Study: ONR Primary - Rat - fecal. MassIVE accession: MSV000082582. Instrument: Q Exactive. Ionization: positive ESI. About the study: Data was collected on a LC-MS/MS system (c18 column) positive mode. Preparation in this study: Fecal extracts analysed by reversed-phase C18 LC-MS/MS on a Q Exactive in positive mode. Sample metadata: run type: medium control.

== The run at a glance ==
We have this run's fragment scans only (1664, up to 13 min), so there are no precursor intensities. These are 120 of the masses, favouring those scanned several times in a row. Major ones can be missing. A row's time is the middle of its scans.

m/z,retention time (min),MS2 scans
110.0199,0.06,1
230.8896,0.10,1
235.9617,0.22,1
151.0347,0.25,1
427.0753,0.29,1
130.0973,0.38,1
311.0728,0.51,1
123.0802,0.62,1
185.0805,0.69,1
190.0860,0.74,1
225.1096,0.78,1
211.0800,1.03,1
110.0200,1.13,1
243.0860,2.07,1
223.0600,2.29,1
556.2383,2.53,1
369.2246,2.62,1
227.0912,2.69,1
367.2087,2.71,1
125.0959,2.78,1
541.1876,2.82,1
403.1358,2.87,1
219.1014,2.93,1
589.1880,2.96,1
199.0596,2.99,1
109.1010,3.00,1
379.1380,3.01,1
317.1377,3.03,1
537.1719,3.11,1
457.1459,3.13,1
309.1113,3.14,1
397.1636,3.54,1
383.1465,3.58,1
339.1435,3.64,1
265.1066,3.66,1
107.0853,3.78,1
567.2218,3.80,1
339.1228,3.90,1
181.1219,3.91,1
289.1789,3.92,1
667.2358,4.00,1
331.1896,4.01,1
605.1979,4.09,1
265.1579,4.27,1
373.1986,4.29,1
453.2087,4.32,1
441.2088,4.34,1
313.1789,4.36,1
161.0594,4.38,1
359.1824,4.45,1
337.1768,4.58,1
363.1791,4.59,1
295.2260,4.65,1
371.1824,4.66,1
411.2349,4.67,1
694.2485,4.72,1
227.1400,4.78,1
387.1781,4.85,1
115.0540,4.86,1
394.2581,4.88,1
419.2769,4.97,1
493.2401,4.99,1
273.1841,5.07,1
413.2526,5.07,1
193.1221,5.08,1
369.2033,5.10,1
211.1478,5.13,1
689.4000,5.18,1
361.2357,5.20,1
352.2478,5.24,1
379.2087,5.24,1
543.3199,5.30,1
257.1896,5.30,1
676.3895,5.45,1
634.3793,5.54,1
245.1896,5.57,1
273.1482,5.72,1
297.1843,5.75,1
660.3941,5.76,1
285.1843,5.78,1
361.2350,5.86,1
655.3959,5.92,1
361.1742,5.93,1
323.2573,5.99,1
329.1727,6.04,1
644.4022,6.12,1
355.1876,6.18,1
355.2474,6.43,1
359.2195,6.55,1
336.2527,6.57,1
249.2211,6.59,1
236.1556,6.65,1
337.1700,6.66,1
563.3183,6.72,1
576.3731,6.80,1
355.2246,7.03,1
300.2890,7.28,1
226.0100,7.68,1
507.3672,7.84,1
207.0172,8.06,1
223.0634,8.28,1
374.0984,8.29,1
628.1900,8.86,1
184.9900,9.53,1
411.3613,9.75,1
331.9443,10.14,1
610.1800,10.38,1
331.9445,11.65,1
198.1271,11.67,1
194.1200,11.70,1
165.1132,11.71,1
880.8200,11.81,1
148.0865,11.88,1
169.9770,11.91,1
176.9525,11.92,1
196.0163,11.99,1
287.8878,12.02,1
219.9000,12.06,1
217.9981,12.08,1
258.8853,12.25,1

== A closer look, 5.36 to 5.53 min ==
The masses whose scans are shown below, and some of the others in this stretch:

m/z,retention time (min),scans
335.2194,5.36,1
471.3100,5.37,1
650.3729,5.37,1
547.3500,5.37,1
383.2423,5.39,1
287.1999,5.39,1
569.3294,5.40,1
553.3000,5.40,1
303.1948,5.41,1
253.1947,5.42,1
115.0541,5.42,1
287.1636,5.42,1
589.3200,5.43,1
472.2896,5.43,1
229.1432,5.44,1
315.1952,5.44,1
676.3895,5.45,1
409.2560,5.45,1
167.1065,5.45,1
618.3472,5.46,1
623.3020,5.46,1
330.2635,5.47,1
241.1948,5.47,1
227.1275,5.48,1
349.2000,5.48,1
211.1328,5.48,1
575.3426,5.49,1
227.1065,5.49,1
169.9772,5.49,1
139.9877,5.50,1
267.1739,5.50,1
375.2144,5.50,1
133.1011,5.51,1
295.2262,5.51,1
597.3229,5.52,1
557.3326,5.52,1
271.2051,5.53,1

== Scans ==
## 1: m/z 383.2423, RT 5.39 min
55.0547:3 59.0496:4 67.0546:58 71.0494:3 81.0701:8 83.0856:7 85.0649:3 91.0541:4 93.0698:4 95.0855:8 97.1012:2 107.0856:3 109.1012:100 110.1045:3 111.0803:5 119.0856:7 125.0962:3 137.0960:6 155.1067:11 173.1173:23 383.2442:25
Precursor ion composition C21H35O6+; no structure assigned.
Assigned peaks:
m/z 67.0546 C5H7+
m/z 81.0701 C6H9+
m/z 83.0856 C6H11+
m/z 95.0855 C7H11+
m/z 109.1012 C8H13+
m/z 111.0803 C7H11O+
m/z 119.0856 C9H11+
m/z 137.0960 C9H13O+
m/z 155.1067 C9H15O2+
m/z 173.1173 C9H17O3+
m/z 383.2442 precursor

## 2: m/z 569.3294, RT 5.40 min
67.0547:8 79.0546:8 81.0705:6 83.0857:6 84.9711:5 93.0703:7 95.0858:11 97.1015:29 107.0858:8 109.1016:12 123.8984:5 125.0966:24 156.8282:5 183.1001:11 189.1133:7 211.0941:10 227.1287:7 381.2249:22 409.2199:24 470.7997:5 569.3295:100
Best ion formula, uncertain: C28H50NaO10+.
Assigned peaks:
m/z 67.0547 C5H7+
m/z 79.0546 C6H7+
m/z 81.0705 C6H9+
m/z 83.0857 C6H11+
m/z 93.0703 C7H9+
m/z 95.0858 C7H11+
m/z 97.1015 C7H13+
m/z 107.0858 C8H11+
m/z 109.1016 C8H13+
m/z 125.0966 C8H13O+
m/z 211.0941 C9H16NaO4+
m/z 227.1287 C12H19O4+
m/z 381.2249 C19H34NaO6+
m/z 409.2199 C20H34NaO7+
m/z 569.3295 precursor

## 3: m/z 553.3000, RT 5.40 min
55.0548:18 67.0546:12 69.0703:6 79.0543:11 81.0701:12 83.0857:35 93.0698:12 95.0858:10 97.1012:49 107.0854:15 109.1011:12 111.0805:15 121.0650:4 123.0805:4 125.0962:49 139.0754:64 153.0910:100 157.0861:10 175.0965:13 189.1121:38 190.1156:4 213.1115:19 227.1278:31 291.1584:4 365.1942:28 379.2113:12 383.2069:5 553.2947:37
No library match. Formula candidates: C29H45O10+, score 0.89. Under C29H45O10+: assigned ions: 383.2069 C20H31O7+, 379.2113 C21H31O6+, 291.1584 C17H23O4+, 227.1278 C12H19O4+, 213.1115 C11H17O4+, 189.1121 C9H17O4+, 175.0965 C8H15O4+, 157.0861 C8H13O3+, 153.0910 C9H13O2+, 139.0754 C8H11O2+, 125.0962 C8H13O+, 111.0805 C7H11O+, 109.1011 C8H13+, 107.0854 C8H11+, 97.1012 C7H13+, 95.0858 C7H11+, 93.0698 C7H9+, 83.0857 C6H11+, 81.0701 C6H9+, 79.0543 C6H7+, 69.0703 C5H9+, 67.0546 C5H7+, 55.0548 C4H7+.

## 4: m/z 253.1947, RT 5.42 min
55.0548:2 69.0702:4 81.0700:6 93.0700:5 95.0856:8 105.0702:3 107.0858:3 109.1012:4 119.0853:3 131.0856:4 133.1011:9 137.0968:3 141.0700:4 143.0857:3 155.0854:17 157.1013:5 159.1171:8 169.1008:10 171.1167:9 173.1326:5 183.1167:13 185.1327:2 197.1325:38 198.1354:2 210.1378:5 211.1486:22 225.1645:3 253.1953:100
The ion is C19H25+.
Assigned peaks:
m/z 55.0548 C4H7+
m/z 69.0702 C5H9+
m/z 81.0700 C6H9+
m/z 93.0700 C7H9+
m/z 95.0856 C7H11+
m/z 105.0702 C8H9+
m/z 107.0858 C8H11+
m/z 109.1012 C8H13+
m/z 119.0853 C9H11+
m/z 131.0856 C10H11+
m/z 133.1011 C10H13+
m/z 141.0700 C11H9+
m/z 143.0857 C11H11+
m/z 155.0854 C12H11+ (loss of C7H14)
m/z 157.1013 C12H13+ (loss of C7H12)
m/z 159.1171 C12H15+ (loss of C7H10)
m/z 169.1008 C13H13+ (loss of C6H12)
m/z 171.1167 C13H15+ (loss of C6H10)
m/z 173.1326 C13H17+ (loss of C6H8)
m/z 183.1167 C14H15+ (loss of C5H10)
m/z 185.1327 C14H17+ (loss of C5H8)
m/z 197.1325 C15H17+ (loss of C4H8)
m/z 211.1486 C16H19+ (loss of C3H6)
m/z 225.1645 C17H21+ (loss of C2H4)
m/z 253.1953 precursor

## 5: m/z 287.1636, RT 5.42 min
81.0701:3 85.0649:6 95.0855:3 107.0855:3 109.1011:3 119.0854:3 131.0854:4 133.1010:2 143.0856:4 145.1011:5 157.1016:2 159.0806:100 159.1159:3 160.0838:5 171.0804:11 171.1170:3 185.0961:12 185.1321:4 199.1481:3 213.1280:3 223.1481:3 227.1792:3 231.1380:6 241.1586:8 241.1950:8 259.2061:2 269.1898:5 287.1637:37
Ion C18H23O3+, likely [M+H]+ of C18H22O3; structure open. Likely class: Prenol lipids.
Assigned peaks:
m/z 85.0649 C5H9O+
m/z 145.1011 C11H13+
m/z 159.0806 C11H11O+
m/z 171.0804 C12H11O+
m/z 185.0961 C13H13O+
m/z 231.1380 C15H19O2+ (loss of C3H4O)
m/z 241.1586 C17H21O+ (loss of CH2O2)
m/z 287.1637 precursor
Candidates for C18H22O3 [M+H]+, with the chance of each:
Cc1ccc2c(c1)C(=O)CC1C(C)(C(=O)O)CCCC21C, p=31%
Cc1ccc2c(c1)C1(C)CCCC(C)(C(=O)O)C1CC2=O (in silico), p=4%
C=C1CC2C(C)(C(=O)O)CCCC2(C)c2cc(O)ccc21, p=4%
other, p=61%

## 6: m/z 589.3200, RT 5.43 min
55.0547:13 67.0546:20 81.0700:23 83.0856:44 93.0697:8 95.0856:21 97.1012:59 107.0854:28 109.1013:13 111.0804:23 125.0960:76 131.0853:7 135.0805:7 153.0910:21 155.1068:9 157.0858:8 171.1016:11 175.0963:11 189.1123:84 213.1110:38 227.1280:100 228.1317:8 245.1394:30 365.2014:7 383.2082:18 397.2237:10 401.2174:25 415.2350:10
Best ion formula, uncertain: C29H49O12+.
Assigned peaks:
m/z 55.0547 C4H7+
m/z 67.0546 C5H7+
m/z 81.0700 C6H9+
m/z 83.0856 C6H11+
m/z 93.0697 C7H9+
m/z 95.0856 C7H11+
m/z 97.1012 C7H13+
m/z 107.0854 C8H11+
m/z 109.1013 C8H13+
m/z 111.0804 C7H11O+
m/z 125.0960 C8H13O+
m/z 131.0853 C10H11+
m/z 135.0805 C9H11O+
m/z 153.0910 C9H13O2+
m/z 155.1068 C9H15O2+
m/z 157.0858 C8H13O3+
m/z 171.1016 C9H15O3+
m/z 175.0963 C8H15O4+
m/z 189.1123 C9H17O4+
m/z 227.1280 C12H19O4+
m/z 401.2174 C20H33O8+

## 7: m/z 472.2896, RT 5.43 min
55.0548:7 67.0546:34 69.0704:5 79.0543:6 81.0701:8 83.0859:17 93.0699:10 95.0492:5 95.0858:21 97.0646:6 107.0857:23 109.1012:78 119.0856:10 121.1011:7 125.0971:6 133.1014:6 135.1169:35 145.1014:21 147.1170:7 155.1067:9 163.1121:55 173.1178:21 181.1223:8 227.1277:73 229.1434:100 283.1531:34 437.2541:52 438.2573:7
Ion C24H42NO8+, likely [M+NH4]+ of C24H38O8; structure open.
Assigned peaks:
m/z 55.0548 C4H7+
m/z 67.0546 C5H7+
m/z 69.0704 C5H9+
m/z 79.0543 C6H7+
m/z 81.0701 C6H9+
m/z 83.0859 C6H11+
m/z 93.0699 C7H9+
m/z 95.0492 C6H7O+
m/z 95.0858 C7H11+
m/z 97.0646 C6H9O+
m/z 107.0857 C8H11+
m/z 109.1012 C8H13+
m/z 119.0856 C9H11+
m/z 121.1011 C9H13+
m/z 133.1014 C10H13+
m/z 135.1169 C10H15+
m/z 145.1014 C11H13+
m/z 147.1170 C11H15+
m/z 155.1067 C9H15O2+
m/z 163.1121 C11H15O+
m/z 173.1178 C9H17O3+
m/z 181.1223 C11H17O2+
m/z 227.1277 C12H19O4+
m/z 229.1434 C12H21O4+
m/z 283.1531 C15H23O5+
m/z 437.2541 C24H37O7+ (loss of H2O + NH3)

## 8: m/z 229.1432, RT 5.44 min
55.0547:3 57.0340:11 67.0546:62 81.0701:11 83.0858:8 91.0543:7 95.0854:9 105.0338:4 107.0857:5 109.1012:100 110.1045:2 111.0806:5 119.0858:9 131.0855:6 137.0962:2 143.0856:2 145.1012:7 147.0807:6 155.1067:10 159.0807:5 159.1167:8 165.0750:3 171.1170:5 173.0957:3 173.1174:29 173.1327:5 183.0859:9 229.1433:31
Ion C12H21O4+, likely [M+H]+ of C12H20O4; structure open.
Assigned peaks:
m/z 57.0340 C3H5O+
m/z 67.0546 C5H7+
m/z 81.0701 C6H9+
m/z 83.0858 C6H11+
m/z 91.0543 C7H7+
m/z 95.0854 C7H11+
m/z 105.0338 C7H5O+
m/z 107.0857 C8H11+
m/z 109.1012 C8H13+
m/z 111.0806 C7H11O+
m/z 119.0858 C9H11+
m/z 131.0855 C10H11+
m/z 145.1012 C11H13+
m/z 147.0807 C10H11O+
m/z 155.1067 C9H15O2+ (loss of C3H6O2)
m/z 159.0807 C11H11O+
m/z 173.1174 C9H17O3+ (loss of C3H4O)
m/z 229.1433 precursor

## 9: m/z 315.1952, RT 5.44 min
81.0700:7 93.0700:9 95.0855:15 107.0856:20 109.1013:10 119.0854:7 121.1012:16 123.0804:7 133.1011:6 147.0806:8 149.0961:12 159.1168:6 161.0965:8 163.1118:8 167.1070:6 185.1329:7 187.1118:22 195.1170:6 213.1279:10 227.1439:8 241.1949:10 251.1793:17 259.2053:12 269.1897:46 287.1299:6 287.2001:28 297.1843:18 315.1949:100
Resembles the [M+H-H2O]+ spectrum of 7-hydroxy-1,4a-dimethyl-9-oxo-7-propan-2-yl-2,3,4,4b,5,6,10,10a-octahydrophenanthrene-1-carboxylic acid (CC(C)C1(O)C=C2C(=O)CC3C(C)(C(=O)O)CCCC3(C)C2CC1, m/z 317.2111); the precursor differs by -H2. 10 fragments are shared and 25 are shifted. Ion formula C20H27O3+. The formula is firmer than the structure.
Assigned peaks:
m/z 81.0700 C6H9+
m/z 93.0700 C7H9+
m/z 95.0855 C7H11+
m/z 107.0856 C8H11+
m/z 109.1013 C8H13+
m/z 119.0854 C9H11+
m/z 121.1012 C9H13+
m/z 123.0804 C8H11O+
m/z 133.1011 C10H13+
m/z 147.0806 C10H11O+
m/z 149.0961 C10H13O+
m/z 159.1168 C12H15+
m/z 161.0965 C11H13O+
m/z 163.1118 C11H15O+
m/z 185.1329 C14H17+
m/z 187.1118 C13H15O+
m/z 195.1170 C15H15+
m/z 213.1279 C15H17O+
m/z 227.1439 C16H19O+ (loss of C4H8O2)
m/z 241.1949 C18H25+ (loss of C2H2O3)
m/z 251.1793 C19H23+ (loss of CH2O2 + H2O)
m/z 269.1897 C19H25O+ (loss of CH2O2)
m/z 297.1843 C20H25O2+ (loss of H2O)
m/z 315.1949 precursor

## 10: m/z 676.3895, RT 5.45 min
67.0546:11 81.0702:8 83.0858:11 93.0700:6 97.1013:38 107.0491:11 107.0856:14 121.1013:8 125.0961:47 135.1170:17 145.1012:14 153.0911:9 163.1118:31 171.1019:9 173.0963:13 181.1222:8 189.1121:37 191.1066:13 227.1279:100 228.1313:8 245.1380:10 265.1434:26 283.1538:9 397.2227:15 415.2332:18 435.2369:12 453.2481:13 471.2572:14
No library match. Formula candidates: C33H58NO13+, score 0.71. The first would be C33H54O13 as [M+NH4]+. Under C33H58NO13+: peaks explained: 471.2572 C24H39O9+, 453.2481 C24H37O8+, 415.2332 C21H35O8+, 397.2227 C21H33O7+, 283.1538 C15H23O5+, 265.1434 C15H21O4+, 245.1380 C12H21O5+, 227.1279 C12H19O4+, 191.1066 C12H15O2+, 189.1121 C9H17O4+, 181.1222 C11H17O2+, 173.0963 C12H13O+, 171.1019 C9H15O3+, 163.1118 C11H15O+, 153.0911 C9H13O2+, 145.1012 C11H13+, 135.1170 C10H15+, 125.0961 C8H13O+, 121.1013 C9H13+, 107.0856 C8H11+, 107.0491 C7H7O+, 97.1013 C7H13+, 93.0700 C7H9+, 83.0858 C6H11+, 81.0702 C6H9+, 67.0546 C5H7+.

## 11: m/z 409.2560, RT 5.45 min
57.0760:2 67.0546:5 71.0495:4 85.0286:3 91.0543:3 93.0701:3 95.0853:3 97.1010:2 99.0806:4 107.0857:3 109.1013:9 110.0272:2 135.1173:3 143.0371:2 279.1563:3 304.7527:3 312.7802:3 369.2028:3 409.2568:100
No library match. Formula: undetermined. Low-mass fragments fit 135.1173 C10H15+, 109.1013 C8H13+, 107.0857 C8H11+, 99.0806 C6H11O+, 97.1010 C7H13+, 95.0853 C7H11+, 93.0701 C7H9+, 91.0543 C7H7+, 85.0286 C4H5O2+, 71.0495 C4H7O+, 67.0546 C5H7+. Possible markers: 91.0543 (benzyl or tropylium).

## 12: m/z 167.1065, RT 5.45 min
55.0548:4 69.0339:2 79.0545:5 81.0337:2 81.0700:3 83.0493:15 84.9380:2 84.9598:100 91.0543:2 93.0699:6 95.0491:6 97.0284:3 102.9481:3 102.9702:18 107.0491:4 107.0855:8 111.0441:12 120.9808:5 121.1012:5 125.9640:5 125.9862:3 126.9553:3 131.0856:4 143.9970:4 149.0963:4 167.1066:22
The ion is C10H15O2+. Much of the strong signal is not assigned to this ion.

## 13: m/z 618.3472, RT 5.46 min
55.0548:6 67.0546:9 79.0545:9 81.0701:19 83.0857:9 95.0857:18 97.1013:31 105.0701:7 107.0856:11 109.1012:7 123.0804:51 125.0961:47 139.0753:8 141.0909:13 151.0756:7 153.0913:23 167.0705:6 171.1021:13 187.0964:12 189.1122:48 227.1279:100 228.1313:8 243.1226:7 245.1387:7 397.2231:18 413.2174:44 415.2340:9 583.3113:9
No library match. Formula candidates: C30H52NO12+, score 0.79. Under C30H52NO12+: fragments: 583.3113 C30H47O11+, 413.2174 C21H33O8+, 397.2231 C21H33O7+, 245.1387 C12H21O5+, 243.1226 C12H19O5+, 227.1279 C12H19O4+, 189.1122 C9H17O4+, 187.0964 C9H15O4+, 171.1021 C9H15O3+, 167.0705 C9H11O3+, 153.0913 C9H13O2+, 151.0756 C9H11O2+, 141.0909 C8H13O2+, 139.0753 C8H11O2+, 125.0961 C8H13O+, 123.0804 C8H11O+, 109.1012 C8H13+, 107.0856 C8H11+, 105.0701 C8H9+, 97.1013 C7H13+, 95.0857 C7H11+, 83.0857 C6H11+, 81.0701 C6H9+, 79.0545 C6H7+, 67.0546 C5H7+, 55.0548 C4H7+.

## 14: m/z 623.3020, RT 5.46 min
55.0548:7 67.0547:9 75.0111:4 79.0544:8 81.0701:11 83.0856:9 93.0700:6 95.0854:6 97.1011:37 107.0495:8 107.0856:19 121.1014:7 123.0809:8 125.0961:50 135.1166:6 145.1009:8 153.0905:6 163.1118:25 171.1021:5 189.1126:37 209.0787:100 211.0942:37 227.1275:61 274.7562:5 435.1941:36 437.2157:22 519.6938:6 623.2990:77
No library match. Formula candidates: C30H48NaO12+, score 0.27. Low-mass fragments fit 163.1118 C11H15O+, 145.1009 C11H13+, 135.1166 C10H15+, 125.0961 C8H13O+, 123.0809 C8H11O+, 121.1014 C9H13+, 107.0856 C8H11+, 107.0495 C7H7O+, 97.1011 C7H13+, 95.0854 C7H11+, 93.0700 C7H9+, 83.0856 C6H11+, 81.0701 C6H9+, 79.0544 C6H7+, 67.0547 C5H7+.

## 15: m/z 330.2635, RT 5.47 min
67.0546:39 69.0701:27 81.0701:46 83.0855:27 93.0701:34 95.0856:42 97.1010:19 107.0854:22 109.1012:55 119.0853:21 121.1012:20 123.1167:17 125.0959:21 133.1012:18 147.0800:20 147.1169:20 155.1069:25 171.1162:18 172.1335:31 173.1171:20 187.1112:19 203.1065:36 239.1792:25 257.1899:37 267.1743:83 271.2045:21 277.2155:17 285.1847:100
The ion is C18H36NO4+.
Assigned peaks:
m/z 67.0546 C5H7+
m/z 69.0701 C5H9+
m/z 81.0701 C6H9+
m/z 83.0855 C6H11+
m/z 93.0701 C7H9+
m/z 95.0856 C7H11+
m/z 97.1010 C7H13+
m/z 107.0854 C8H11+
m/z 109.1012 C8H13+
m/z 119.0853 C9H11+
m/z 121.1012 C9H13+
m/z 123.1167 C9H15+
m/z 125.0959 C8H13O+
m/z 133.1012 C10H13+
m/z 147.0800 C10H11O+
m/z 147.1169 C11H15+
m/z 155.1069 C9H15O2+
m/z 171.1162 C13H15+
m/z 172.1335 C9H18NO2+
m/z 173.1171 C9H17O3+
m/z 277.2155 C18H29O2+ (loss of 2 H2O + NH3)

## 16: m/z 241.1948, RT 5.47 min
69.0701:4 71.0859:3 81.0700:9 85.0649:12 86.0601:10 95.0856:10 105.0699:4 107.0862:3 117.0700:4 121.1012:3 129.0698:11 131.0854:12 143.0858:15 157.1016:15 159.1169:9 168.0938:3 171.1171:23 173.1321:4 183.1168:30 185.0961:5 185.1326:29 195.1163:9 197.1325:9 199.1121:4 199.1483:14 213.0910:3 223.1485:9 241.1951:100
Best ion formula, uncertain: C18H25+.
Assigned peaks:
m/z 69.0701 C5H9+
m/z 71.0859 C5H11+
m/z 81.0700 C6H9+
m/z 95.0856 C7H11+
m/z 105.0699 C8H9+
m/z 107.0862 C8H11+
m/z 117.0700 C9H9+
m/z 121.1012 C9H13+
m/z 129.0698 C10H9+
m/z 131.0854 C10H11+
m/z 143.0858 C11H11+ (loss of C7H14)
m/z 157.1016 C12H13+ (loss of C6H12)
m/z 159.1169 C12H15+ (loss of C6H10)
m/z 171.1171 C13H15+ (loss of C5H10)
m/z 173.1321 C13H17+ (loss of C5H8)
m/z 183.1168 C14H15+ (loss of C4H10)
m/z 185.1326 C14H17+ (loss of C4H8)
m/z 197.1325 C15H17+ (loss of C3H8)
m/z 199.1483 C15H19+ (loss of C3H6)
m/z 241.1951 precursor

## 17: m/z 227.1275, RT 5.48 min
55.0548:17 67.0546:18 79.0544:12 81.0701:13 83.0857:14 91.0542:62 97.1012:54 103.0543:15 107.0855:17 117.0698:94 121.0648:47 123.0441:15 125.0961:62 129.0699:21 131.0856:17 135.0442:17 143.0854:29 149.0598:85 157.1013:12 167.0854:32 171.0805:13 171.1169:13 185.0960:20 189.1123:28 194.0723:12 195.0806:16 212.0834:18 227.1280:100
The ion is C12H19O4+.
Assigned peaks:
m/z 55.0548 C4H7+
m/z 67.0546 C5H7+
m/z 79.0544 C6H7+
m/z 81.0701 C6H9+
m/z 83.0857 C6H11+
m/z 91.0542 C7H7+
m/z 97.1012 C7H13+
m/z 103.0543 C8H7+
m/z 107.0855 C8H11+
m/z 117.0698 C9H9+
m/z 121.0648 C8H9O+
m/z 123.0441 C7H7O2+
m/z 125.0961 C8H13O+
m/z 129.0699 C10H9+
m/z 131.0856 C10H11+
m/z 143.0854 C11H11+
m/z 149.0598 C9H9O2+
m/z 189.1123 C9H17O4+ (loss of C3H2)
m/z 227.1280 precursor

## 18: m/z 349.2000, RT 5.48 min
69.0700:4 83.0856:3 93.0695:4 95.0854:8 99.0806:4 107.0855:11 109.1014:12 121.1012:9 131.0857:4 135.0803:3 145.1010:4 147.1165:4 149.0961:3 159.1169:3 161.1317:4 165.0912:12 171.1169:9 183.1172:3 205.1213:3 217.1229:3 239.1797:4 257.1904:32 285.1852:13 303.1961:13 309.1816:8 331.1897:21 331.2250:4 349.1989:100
The ion is C20H29O5+.
Assigned peaks:
m/z 69.0700 C5H9+
m/z 83.0856 C6H11+
m/z 93.0695 C7H9+
m/z 95.0854 C7H11+
m/z 99.0806 C6H11O+
m/z 107.0855 C8H11+
m/z 109.1014 C8H13+
m/z 121.1012 C9H13+
m/z 131.0857 C10H11+
m/z 135.0803 C9H11O+
m/z 145.1010 C11H13+
m/z 147.1165 C11H15+
m/z 149.0961 C10H13O+
m/z 159.1169 C12H15+
m/z 161.1317 C12H17+
m/z 165.0912 C10H13O2+
m/z 171.1169 C13H15+
m/z 183.1172 C14H15+
m/z 205.1213 C13H17O2+
m/z 217.1229 C14H17O2+
m/z 239.1797 C18H23+
m/z 257.1904 C18H25O+ (loss of C2H4O4)
m/z 285.1852 C19H25O2+ (loss of CH2O2 + H2O)
m/z 303.1961 C19H27O3+ (loss of CH2O2)
m/z 331.1897 C20H27O4+ (loss of H2O)
m/z 349.1989 precursor

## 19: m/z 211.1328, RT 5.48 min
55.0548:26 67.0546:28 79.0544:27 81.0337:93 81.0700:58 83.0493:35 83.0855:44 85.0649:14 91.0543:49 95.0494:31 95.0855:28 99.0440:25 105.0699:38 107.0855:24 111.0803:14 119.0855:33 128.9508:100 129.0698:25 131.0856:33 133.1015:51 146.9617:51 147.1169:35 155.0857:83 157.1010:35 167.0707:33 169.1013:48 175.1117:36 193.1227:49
Ion C12H19O3+, likely [M+H]+ of C12H18O3; structure open.
Assigned peaks:
m/z 55.0548 C4H7+
m/z 67.0546 C5H7+
m/z 79.0544 C6H7+
m/z 81.0337 C5H5O+
m/z 81.0700 C6H9+
m/z 83.0493 C5H7O+
m/z 83.0855 C6H11+
m/z 85.0649 C5H9O+
m/z 91.0543 C7H7+
m/z 95.0494 C6H7O+
m/z 95.0855 C7H11+
m/z 99.0440 C5H7O2+
m/z 105.0699 C8H9+
m/z 107.0855 C8H11+
m/z 111.0803 C7H11O+
m/z 119.0855 C9H11+ (loss of C3H8O3)
m/z 129.0698 C10H9+
m/z 131.0856 C10H11+
m/z 133.1015 C10H13+ (loss of C2H6O3)
m/z 147.1169 C11H15+ (loss of CH2O2 + H2O)
m/z 157.1010 C12H13+ (loss of 3 H2O)
m/z 167.0707 C9H11O3+ (loss of C3H8)
m/z 175.1117 C12H15O+ (loss of 2 H2O)
m/z 193.1227 C12H17O2+ (loss of H2O)
Candidates for C12H18O3 [M+H]+, with the chance of each:
2-furan-octanoic acid, O=C(O)CCCCCCCc1ccco1, p=28%
other, p=72%

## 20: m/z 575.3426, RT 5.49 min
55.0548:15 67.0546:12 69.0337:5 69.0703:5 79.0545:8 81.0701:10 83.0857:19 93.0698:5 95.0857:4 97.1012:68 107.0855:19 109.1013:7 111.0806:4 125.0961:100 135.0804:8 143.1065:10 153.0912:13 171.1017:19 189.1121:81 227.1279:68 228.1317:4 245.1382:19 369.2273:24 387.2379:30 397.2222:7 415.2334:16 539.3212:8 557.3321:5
Best ion formula, uncertain: C29H51O11+.
Assigned peaks:
m/z 55.0548 C4H7+
m/z 67.0546 C5H7+
m/z 69.0337 C4H5O+
m/z 69.0703 C5H9+
m/z 79.0545 C6H7+
m/z 81.0701 C6H9+
m/z 83.0857 C6H11+
m/z 93.0698 C7H9+
m/z 97.1012 C7H13+
m/z 107.0855 C8H11+
m/z 109.1013 C8H13+
m/z 111.0806 C7H11O+
m/z 125.0961 C8H13O+
m/z 135.0804 C9H11O+
m/z 143.1065 C8H15O2+
m/z 153.0912 C9H13O2+
m/z 171.1017 C9H15O3+
m/z 189.1121 C9H17O4+
m/z 227.1279 C12H19O4+
m/z 245.1382 C12H21O5+
m/z 369.2273 C20H33O6+
m/z 387.2379 C20H35O7+
m/z 397.2222 C21H33O7+
m/z 415.2334 C21H35O8+
m/z 539.3212 C29H47O9+ (loss of 2 H2O)
m/z 557.3321 C29H49O10+ (loss of H2O)

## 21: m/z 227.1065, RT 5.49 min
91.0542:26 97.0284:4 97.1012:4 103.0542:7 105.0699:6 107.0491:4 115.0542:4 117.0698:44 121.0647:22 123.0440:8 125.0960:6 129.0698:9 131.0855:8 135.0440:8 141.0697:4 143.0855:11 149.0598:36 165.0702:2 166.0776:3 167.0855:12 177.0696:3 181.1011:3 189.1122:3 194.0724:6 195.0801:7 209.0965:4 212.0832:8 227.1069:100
Tentatively Pinosylvin methyl ether, COc1cc(O)cc(C=Cc2ccccc2)c1 (C15H14O2, [M+H]+).
Assigned peaks:
m/z 91.0542 C7H7+
m/z 97.0284 C5H5O2+
m/z 103.0542 C8H7+
m/z 105.0699 C8H9+
m/z 107.0491 C7H7O+
m/z 115.0542 C9H7+
m/z 117.0698 C9H9+
m/z 121.0647 C8H9O+
m/z 123.0440 C7H7O2+
m/z 129.0698 C10H9+ (loss of C5H6O2)
m/z 131.0855 C10H11+ (loss of C5H4O2)
m/z 135.0440 C8H7O2+ (loss of C7H8)
m/z 141.0697 C11H9+ (loss of C4H6O2)
m/z 143.0855 C11H11+ (loss of C4H4O2)
m/z 149.0598 C9H9O2+ (loss of C6H6)
m/z 165.0702 C13H9+ (loss of C2H6O2)
m/z 167.0855 C13H11+ (loss of C2H4O2)
m/z 177.0696 C14H9+
m/z 181.1011 C14H13+ (loss of CH2O2)
m/z 194.0724 C14H10O+•
m/z 195.0801 C14H11O+ (loss of CH4O)
m/z 209.0965 C15H13O+ (loss of H2O)
m/z 212.0832 C14H12O2+•
m/z 227.1069 precursor
Candidates for C15H14O2 [M+H]+, with the chance of each:
Pinosylvin methyl ether, COc1cc(O)cc(C=Cc2ccccc2)c1, p=65%
C=C1C(OC)=CC(=O)C1C=Cc1ccccc1, p=4%
5-methoxy-2-[(E)-2-phenylethenyl]phenol, COc1ccc(C=Cc2ccccc2)c(O)c1, p=3%
other, p=28%

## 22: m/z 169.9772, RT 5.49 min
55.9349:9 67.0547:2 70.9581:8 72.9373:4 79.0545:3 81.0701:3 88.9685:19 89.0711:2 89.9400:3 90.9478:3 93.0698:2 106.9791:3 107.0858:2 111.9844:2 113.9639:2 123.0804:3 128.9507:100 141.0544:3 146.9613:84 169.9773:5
Reads as inorganic or metal-containing ion.

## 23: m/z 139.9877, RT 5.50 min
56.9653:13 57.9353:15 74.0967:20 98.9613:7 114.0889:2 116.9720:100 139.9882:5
Reads as inorganic or metal-containing ion. This scan alone may not settle the call.

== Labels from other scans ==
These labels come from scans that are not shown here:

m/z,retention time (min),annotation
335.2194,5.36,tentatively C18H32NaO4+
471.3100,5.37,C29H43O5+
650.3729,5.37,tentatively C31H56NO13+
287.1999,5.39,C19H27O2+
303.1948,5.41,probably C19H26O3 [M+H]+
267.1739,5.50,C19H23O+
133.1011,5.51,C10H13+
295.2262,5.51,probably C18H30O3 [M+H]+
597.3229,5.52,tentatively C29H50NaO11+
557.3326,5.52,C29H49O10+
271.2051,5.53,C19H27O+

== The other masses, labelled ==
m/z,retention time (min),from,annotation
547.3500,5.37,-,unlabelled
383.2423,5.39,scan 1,C21H35O6+
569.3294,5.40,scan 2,tentatively C28H50NaO10+
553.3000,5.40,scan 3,unlabelled
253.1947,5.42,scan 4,C19H25+
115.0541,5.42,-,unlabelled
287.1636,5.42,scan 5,probably C18H22O3 [M+H]+
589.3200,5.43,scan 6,tentatively C29H49O12+
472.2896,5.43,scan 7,probably C24H38O8 [M+NH4]+
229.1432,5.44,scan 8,probably C12H20O4 [M+H]+
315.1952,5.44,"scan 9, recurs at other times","C20H27O3+ (perhaps background, or a peak's tail)"
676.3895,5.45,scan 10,unlabelled
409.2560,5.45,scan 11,unlabelled
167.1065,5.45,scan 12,probably C10H15O2+ (the spectrum may be mixed)
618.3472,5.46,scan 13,unlabelled
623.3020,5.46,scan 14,unlabelled
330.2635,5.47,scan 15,C18H36NO4+
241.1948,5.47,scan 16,tentatively C18H25+
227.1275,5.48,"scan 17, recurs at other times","C12H19O4+ (perhaps background, or a peak's tail)"
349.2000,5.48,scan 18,C20H29O5+
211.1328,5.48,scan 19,probably C12H18O3 [M+H]+
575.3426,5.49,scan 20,tentatively C29H51O11+
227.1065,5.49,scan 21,"tentatively Pinosylvin methyl ether, C15H14O2 [M+H]+"
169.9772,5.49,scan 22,probably an inorganic or metal-containing ion
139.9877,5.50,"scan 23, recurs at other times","probably an inorganic or metal-containing ion (perhaps background, or a peak's tail)"
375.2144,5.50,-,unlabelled